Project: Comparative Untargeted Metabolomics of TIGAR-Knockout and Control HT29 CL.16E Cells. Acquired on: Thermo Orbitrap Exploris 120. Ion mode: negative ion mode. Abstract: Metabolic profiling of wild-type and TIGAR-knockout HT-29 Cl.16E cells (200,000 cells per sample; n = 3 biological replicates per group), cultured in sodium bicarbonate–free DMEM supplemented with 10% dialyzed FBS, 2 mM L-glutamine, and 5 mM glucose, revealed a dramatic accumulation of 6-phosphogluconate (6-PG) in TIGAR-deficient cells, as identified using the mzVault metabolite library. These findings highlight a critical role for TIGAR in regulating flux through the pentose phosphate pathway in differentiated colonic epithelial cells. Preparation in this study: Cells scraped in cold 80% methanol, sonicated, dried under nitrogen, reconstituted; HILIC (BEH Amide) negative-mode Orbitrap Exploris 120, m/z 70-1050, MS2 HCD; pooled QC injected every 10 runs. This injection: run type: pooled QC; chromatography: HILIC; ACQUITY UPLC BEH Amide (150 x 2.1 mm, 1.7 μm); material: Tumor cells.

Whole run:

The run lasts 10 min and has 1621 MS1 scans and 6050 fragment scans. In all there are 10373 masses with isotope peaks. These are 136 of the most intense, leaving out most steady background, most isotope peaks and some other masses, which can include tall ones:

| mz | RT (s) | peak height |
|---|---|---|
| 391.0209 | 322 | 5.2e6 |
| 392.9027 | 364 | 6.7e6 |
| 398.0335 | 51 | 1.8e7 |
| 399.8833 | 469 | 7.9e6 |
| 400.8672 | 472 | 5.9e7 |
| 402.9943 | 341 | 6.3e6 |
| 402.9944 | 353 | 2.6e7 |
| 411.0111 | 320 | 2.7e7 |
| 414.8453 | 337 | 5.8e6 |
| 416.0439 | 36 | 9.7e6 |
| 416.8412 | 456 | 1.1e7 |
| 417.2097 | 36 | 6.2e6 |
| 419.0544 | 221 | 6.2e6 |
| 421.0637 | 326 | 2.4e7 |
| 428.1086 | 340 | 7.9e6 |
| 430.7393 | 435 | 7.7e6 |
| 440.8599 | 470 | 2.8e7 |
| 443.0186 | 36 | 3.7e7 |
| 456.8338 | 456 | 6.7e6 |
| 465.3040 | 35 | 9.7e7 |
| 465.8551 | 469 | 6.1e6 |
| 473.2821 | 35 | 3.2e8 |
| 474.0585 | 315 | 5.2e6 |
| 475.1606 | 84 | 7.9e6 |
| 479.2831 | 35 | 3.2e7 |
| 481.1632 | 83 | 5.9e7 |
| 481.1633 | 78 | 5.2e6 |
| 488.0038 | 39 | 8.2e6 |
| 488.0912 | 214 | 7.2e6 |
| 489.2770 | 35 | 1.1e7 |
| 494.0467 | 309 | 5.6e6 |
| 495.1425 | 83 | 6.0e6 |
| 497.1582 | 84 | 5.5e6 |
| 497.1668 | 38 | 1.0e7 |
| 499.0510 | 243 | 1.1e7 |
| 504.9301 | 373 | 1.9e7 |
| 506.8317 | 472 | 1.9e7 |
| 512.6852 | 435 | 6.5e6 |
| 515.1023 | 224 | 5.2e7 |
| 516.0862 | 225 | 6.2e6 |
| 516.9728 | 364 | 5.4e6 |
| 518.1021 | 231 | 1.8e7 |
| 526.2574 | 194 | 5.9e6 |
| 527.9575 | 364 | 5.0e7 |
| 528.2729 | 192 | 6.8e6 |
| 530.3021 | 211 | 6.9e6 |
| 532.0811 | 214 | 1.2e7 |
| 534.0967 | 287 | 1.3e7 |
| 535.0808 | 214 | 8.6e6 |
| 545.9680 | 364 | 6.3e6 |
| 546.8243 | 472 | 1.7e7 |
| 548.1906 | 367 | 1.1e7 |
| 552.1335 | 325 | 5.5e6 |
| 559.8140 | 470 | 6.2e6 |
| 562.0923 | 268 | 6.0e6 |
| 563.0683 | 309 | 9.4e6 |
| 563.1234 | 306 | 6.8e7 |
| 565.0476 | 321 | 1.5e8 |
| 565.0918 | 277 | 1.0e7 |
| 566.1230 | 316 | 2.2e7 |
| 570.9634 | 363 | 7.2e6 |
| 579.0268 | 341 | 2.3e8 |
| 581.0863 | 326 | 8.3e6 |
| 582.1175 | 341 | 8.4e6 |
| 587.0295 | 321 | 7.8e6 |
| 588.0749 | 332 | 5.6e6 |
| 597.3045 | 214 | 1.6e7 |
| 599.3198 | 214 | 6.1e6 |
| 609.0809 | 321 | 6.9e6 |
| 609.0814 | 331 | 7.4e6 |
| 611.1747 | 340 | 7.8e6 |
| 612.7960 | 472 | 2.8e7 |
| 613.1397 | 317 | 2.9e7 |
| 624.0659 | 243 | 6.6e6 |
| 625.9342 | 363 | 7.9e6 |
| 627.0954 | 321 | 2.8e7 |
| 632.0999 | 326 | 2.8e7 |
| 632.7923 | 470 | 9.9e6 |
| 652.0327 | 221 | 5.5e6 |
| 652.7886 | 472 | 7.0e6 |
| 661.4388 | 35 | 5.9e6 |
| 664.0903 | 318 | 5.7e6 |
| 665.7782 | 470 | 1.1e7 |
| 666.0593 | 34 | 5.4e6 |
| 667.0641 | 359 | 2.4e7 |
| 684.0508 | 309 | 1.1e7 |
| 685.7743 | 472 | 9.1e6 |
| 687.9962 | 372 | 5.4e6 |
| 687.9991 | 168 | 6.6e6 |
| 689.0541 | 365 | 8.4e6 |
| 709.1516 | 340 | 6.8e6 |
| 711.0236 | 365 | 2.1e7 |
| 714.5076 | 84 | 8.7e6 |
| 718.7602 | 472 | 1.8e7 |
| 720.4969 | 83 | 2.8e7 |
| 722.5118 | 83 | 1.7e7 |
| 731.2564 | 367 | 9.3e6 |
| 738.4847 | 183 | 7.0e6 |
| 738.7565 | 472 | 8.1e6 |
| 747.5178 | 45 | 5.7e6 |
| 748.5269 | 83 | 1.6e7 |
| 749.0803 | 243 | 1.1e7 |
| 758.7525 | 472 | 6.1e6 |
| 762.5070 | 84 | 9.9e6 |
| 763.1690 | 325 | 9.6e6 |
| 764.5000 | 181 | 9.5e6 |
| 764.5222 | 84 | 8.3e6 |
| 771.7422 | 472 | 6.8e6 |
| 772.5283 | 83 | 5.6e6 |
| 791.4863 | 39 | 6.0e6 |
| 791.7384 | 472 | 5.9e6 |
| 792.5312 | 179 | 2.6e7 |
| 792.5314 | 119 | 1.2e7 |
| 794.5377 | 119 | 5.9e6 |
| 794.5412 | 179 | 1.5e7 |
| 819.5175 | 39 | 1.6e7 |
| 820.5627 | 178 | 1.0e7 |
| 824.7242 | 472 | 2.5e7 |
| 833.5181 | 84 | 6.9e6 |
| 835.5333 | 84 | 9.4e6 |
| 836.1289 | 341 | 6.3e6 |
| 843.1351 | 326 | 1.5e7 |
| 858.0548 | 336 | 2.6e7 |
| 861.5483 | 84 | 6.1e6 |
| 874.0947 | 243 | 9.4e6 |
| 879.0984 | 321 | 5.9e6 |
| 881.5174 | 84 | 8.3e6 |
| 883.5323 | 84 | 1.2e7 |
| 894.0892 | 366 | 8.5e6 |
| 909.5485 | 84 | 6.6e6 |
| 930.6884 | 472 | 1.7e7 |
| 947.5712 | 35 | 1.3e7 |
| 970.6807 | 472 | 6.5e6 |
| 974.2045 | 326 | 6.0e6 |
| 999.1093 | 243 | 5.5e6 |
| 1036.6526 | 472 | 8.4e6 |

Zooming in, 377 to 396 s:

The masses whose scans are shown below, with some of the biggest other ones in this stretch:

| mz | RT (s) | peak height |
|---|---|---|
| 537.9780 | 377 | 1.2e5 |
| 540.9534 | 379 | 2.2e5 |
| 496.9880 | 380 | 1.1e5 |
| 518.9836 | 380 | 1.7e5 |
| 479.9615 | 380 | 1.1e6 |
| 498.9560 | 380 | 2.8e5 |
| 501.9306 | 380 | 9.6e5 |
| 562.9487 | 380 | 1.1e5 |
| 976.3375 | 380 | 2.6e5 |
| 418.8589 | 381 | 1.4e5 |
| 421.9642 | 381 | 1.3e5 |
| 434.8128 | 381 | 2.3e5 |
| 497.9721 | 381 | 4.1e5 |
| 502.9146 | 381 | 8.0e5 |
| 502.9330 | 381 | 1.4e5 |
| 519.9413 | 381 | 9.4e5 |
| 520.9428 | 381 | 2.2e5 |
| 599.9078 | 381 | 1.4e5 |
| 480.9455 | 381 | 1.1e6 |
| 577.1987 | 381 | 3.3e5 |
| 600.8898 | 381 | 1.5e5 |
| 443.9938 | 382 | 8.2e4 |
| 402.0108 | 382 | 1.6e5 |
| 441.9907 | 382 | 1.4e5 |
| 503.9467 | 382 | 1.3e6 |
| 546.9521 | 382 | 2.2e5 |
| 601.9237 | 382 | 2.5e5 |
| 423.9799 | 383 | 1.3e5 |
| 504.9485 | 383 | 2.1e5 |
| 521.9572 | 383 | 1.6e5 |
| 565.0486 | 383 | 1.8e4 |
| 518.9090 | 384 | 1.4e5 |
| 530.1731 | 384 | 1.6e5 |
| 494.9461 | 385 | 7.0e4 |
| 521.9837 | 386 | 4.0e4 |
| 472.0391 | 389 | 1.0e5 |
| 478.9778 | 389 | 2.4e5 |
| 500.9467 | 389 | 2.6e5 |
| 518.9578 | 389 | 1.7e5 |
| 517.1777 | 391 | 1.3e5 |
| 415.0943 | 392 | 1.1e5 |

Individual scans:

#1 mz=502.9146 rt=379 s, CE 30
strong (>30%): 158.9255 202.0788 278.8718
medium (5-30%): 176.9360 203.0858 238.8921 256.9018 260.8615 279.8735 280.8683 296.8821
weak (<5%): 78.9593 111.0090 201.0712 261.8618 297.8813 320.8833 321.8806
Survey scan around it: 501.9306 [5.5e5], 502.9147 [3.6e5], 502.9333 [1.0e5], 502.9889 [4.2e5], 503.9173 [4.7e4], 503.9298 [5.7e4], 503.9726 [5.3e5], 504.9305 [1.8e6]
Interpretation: Likely inorganic or metal-containing ion. The spectrum may be mixed.

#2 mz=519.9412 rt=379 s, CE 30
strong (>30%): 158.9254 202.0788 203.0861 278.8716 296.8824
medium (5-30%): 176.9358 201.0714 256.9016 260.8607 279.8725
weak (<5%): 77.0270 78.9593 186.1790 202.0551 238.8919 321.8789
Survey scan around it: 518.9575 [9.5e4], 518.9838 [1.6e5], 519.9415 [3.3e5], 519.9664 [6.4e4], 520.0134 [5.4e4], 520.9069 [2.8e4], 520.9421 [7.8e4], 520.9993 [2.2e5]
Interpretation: Likely inorganic or metal-containing ion.

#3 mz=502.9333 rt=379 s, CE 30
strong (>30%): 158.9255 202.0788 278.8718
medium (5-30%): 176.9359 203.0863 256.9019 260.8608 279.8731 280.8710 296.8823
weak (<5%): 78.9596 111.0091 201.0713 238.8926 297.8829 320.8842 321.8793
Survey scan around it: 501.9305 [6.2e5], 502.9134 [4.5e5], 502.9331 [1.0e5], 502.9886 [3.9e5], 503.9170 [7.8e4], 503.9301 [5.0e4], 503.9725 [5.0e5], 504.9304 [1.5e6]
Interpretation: Likely inorganic or metal-containing ion. The spectrum may be mixed.

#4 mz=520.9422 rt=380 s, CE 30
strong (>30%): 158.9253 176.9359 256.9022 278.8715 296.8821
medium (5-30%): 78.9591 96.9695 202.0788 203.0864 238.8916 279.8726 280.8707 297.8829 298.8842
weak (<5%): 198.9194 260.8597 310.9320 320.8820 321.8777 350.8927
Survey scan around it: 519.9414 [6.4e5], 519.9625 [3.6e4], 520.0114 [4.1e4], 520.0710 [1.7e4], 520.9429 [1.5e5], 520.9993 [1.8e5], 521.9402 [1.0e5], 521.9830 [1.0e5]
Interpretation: Likely inorganic or metal-containing ion. The spectrum may be mixed.

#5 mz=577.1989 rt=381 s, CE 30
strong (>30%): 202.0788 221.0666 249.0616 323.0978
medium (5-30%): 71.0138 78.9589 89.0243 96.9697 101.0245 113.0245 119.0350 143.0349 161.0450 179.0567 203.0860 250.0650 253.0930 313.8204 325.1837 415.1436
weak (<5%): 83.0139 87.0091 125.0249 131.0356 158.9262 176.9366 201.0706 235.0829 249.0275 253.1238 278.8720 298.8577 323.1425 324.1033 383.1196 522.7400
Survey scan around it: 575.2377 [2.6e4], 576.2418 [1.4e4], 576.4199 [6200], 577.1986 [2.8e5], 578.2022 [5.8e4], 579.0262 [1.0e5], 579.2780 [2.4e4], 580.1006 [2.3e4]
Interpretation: Best ion formula, uncertain: C21H37O18-.
Fragment ions: 71.0138 C3H3O2-; 83.0139 C4H3O2-; 89.0243 C3H5O3-; 101.0245 C4H5O3-; 113.0245 C5H5O3-; 119.0350 C4H7O4-; 143.0349 C6H7O4-; 161.0450 C6H9O5-; 179.0567 C6H11O6-; 221.0666 C8H13O7-; 235.0829 C9H15O7-; 249.0616 C9H13O8-; 253.0930 C9H17O8-; 323.0978 C12H19O10-

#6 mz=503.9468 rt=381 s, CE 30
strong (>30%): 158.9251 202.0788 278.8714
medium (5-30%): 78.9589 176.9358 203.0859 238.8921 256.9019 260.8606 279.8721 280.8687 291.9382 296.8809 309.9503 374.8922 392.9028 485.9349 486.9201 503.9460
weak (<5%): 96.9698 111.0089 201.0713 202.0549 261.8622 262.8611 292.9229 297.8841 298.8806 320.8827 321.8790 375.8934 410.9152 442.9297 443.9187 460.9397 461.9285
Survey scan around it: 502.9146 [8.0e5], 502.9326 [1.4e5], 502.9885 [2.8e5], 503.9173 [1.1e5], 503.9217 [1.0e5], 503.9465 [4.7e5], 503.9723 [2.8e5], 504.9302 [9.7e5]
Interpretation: Likely inorganic or metal-containing ion. The spectrum may be mixed.

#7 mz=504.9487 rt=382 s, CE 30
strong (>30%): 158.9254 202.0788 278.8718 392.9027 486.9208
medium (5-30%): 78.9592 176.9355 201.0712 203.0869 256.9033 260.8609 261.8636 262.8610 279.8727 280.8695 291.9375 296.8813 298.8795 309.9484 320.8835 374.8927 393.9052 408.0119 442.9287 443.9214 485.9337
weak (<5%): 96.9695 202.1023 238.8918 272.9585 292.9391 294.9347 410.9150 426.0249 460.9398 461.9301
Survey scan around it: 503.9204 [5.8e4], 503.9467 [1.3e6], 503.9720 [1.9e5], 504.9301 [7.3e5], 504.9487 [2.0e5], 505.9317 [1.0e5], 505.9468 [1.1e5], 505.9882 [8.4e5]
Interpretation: Likely inorganic or metal-containing ion. The spectrum may be mixed.

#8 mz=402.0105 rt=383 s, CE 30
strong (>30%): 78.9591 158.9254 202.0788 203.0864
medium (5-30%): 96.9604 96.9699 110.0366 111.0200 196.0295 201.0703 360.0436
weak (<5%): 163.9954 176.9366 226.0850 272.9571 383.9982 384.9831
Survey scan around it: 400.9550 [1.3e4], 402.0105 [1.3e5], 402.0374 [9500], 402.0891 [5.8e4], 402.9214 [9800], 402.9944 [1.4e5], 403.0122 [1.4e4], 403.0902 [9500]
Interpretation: Ion formula C9H14N3O11P2-; adduct and structure open. Much of the strong signal is not assigned to this ion.

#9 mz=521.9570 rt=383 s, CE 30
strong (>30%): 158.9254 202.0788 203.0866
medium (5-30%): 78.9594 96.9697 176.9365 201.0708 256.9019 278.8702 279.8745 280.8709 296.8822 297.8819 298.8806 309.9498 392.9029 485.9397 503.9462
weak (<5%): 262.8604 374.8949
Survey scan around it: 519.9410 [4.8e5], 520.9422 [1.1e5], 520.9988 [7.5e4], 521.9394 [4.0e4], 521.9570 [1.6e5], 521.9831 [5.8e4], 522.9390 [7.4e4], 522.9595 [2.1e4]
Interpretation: Likely inorganic or metal-containing ion.

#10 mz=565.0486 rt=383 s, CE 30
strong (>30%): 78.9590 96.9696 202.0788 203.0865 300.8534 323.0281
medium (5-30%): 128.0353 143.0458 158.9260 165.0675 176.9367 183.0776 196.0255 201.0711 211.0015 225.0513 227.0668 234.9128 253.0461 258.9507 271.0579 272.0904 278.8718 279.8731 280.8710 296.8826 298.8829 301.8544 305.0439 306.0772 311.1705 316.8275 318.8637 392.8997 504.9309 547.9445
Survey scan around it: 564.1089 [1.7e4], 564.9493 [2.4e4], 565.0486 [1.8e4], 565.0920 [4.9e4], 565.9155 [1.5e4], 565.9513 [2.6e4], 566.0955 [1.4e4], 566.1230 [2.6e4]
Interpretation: Ion C15H23N2O17P2-, likely [M-H]- of C15H24N2O17P2; structure open.
Ranked candidates for C15H24N2O17P2 [M-H]-: 0.22 Uridine diphosphate glucose, O=c1nc(O)ccn1C1OC(COP(=O)(O)OP(=O)(O)OC2OC(CO)C(O)C(O)C2O)C(O)C1O; 0.10 O=CC(O)C(O)C(O)C(CO)OP(=O)(OCC1OC(n2ccc(=O)[nH]c2=O)C(O)C1O)OP(=O)(O)O; 0.10 O=c1ccn(C2OC(COP(=O)(O)OP(=O)(O)OC3OC(C(O)CO)C(O)C3O)C(O)C2O)c(=O)[nH]1; 0.03 O=c1ccn(C2OC(COP(=O)(O)OP(=O)(O)OCC3(O)OC(CO)C(O)C3O)C(O)C2O)c(=O)[nH]1; 0.03 O=c1ccn(C2OC(COP(=O)(OC3OC(CO)C(O)C(O)C3O)OP(=O)(O)O)C(O)C2O)c(=O)[nH]1; 0.52 not listed
Fragment ions: 78.9590 O3P-; 96.9696 H2O4P-; 128.0353 C5H6NO3-; 143.0458 C5H7N2O3-; 165.0675 C8H9N2O2-; 183.0776 C8H11N2O3-; 196.0255 C8H6NO5-; 211.0015 C5H8O7P-; 225.0513 C9H9N2O5-; 227.0668 C9H11N2O5-; 253.0461 C10H9N2O6-; 258.9507 C4H4O11P-; 272.0904 C8H19NO7P-; 305.0439 C11H14O8P-; 323.0281 C9H12N2O9P-; 392.8997 C5H3N2O15P2-

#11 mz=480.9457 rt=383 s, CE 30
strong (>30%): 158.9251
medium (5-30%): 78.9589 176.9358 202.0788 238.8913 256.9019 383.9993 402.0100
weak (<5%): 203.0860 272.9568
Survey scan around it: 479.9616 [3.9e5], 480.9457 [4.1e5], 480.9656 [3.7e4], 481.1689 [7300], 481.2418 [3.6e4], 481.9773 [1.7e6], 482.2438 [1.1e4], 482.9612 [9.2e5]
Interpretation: Likely inorganic or metal-containing ion.

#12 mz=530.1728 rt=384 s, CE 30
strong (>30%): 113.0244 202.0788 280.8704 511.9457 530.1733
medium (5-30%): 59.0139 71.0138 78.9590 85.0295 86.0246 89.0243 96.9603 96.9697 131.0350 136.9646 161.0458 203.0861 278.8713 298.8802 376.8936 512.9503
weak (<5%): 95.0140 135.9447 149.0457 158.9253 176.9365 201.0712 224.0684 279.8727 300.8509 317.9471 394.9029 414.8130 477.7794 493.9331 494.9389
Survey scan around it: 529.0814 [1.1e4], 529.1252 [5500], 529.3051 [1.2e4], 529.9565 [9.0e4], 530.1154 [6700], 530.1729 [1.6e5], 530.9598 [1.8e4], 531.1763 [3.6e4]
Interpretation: Best ion formula, uncertain: C19H32NO16-.
Ranked candidates for C19H33NO16 [M-H]-: 0.07 COC1OC(C(=O)O)C(OC2OC(COC3OC(CO)C(O)C(O)C3O)C(O)C(O)C2N)C(O)C1O; 0.06 NC(COC1OC(CO)C(O)C(OC2OCC(O)C(OC3OCC(O)C(O)C3O)C2O)C1O)C(=O)O; 0.03 COC1OC(COC2OC(C(=O)O)C(OC3OC(CO)C(O)C(O)C3O)C(O)C2N)C(O)C(O)C1O; 0.84 not listed
Fragment ions: 59.0139 C2H3O2-; 71.0138 C3H3O2-; 85.0295 C4H5O2-; 86.0246 C3H4NO2-; 89.0243 C3H5O3-; 95.0140 C5H3O2-; 113.0244 C5H5O3-; 131.0350 C5H7O4-; 149.0457 C5H9O5-; 161.0458 C6H9O5-; 530.1733 precursor

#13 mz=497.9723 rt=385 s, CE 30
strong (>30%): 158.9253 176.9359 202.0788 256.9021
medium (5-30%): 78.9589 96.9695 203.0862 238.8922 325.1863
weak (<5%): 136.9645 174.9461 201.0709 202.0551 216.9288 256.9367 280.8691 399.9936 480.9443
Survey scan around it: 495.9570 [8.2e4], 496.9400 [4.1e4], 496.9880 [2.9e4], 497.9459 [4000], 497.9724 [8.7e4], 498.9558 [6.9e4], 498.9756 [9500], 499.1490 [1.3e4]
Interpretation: Ion C9H15N3O15P3-, likely [M-H]- of C9H16N3O15P3; structure open. Much of the strong signal is not assigned to this ion.

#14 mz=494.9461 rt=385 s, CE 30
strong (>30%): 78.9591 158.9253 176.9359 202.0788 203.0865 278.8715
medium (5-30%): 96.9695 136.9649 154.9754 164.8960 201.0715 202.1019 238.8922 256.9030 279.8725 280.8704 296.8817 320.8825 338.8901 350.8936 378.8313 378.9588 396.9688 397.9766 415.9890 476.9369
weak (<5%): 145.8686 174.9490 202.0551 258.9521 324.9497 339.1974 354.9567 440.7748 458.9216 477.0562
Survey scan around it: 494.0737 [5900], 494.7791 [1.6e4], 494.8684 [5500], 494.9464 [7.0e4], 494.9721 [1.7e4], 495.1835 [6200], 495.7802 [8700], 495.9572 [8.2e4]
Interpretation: Likely inorganic or metal-containing ion.

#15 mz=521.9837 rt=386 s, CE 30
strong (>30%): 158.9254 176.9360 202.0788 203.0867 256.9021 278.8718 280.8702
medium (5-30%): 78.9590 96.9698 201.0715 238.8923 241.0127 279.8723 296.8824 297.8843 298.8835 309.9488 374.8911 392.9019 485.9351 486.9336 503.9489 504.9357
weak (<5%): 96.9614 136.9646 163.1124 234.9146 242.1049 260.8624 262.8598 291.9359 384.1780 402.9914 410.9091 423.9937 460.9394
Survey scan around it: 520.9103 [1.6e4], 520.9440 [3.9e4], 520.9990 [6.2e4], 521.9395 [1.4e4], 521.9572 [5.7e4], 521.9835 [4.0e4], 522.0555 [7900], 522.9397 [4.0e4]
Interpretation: Ion formula C10H15N5O14P3-; adduct and structure open. This scan alone may not settle the call. Much of the strong signal is not assigned to this ion. The spectrum may be mixed.

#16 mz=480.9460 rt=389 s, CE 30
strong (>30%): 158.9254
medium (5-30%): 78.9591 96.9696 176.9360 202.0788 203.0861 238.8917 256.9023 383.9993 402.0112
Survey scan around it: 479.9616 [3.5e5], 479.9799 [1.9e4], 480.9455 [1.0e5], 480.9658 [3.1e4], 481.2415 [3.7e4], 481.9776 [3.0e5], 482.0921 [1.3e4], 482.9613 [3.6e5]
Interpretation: Likely inorganic or metal-containing ion.

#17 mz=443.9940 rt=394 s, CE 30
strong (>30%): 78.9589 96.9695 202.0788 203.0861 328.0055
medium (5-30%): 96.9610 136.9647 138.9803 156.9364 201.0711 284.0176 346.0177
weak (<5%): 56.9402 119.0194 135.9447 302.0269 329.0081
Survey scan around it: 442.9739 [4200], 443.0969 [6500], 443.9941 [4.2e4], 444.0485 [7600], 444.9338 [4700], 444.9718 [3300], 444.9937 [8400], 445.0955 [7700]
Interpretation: Tentative formulas, best first: C11H15N3O10PS2-, score 0.14.

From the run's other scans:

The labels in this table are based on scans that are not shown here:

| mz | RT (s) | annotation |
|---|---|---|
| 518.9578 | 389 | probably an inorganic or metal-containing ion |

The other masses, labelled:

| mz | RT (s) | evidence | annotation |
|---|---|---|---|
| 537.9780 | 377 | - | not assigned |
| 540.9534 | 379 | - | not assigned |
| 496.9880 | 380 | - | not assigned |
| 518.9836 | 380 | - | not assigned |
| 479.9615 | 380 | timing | probably [M-H-H2O]- of the molecule that gives 497.9721 (C9H16N3O15P3) |
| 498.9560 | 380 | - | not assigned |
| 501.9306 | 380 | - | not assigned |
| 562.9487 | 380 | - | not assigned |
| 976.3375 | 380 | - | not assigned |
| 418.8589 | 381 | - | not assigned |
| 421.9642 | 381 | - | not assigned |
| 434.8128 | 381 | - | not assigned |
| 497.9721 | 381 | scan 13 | probably C9H16N3O15P3 [M-H]- (the spectrum may be mixed) |
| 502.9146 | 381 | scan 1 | probably an inorganic or metal-containing ion |
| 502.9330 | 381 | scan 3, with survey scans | probably an isotope peak of 501.9306 |
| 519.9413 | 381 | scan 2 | probably an inorganic or metal-containing ion |
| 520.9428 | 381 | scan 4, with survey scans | probably an isotope peak of 519.9413 |
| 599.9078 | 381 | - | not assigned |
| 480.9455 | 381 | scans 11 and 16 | probably an inorganic or metal-containing ion |
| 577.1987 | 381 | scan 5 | tentatively C21H37O18- |
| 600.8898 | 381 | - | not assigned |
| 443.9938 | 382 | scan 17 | not assigned |
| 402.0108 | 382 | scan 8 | probably C9H14N3O11P2- (the spectrum may be mixed) |
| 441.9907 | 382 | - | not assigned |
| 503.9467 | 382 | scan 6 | probably an inorganic or metal-containing ion |
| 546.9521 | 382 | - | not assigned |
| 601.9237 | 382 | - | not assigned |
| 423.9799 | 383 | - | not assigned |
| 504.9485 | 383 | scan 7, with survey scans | probably an isotope peak of 503.9467 |
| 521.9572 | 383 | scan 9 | probably an inorganic or metal-containing ion |
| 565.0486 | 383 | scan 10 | probably C15H24N2O17P2 [M-H]- |
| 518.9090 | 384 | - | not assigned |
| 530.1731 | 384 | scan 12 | tentatively C19H32NO16- |
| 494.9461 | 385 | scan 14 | probably an inorganic or metal-containing ion |
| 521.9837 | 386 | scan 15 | probably C10H15N5O14P3- (the spectrum may be mixed) |
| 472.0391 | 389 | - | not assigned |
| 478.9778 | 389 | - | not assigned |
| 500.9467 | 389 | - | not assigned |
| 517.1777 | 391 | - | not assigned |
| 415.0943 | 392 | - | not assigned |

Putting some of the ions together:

- At 381 s, 2 masses probably come from one molecule, C9H16N3O15P3: 497.9721 [M-H]- and 479.9615 [M-H-H2O]-.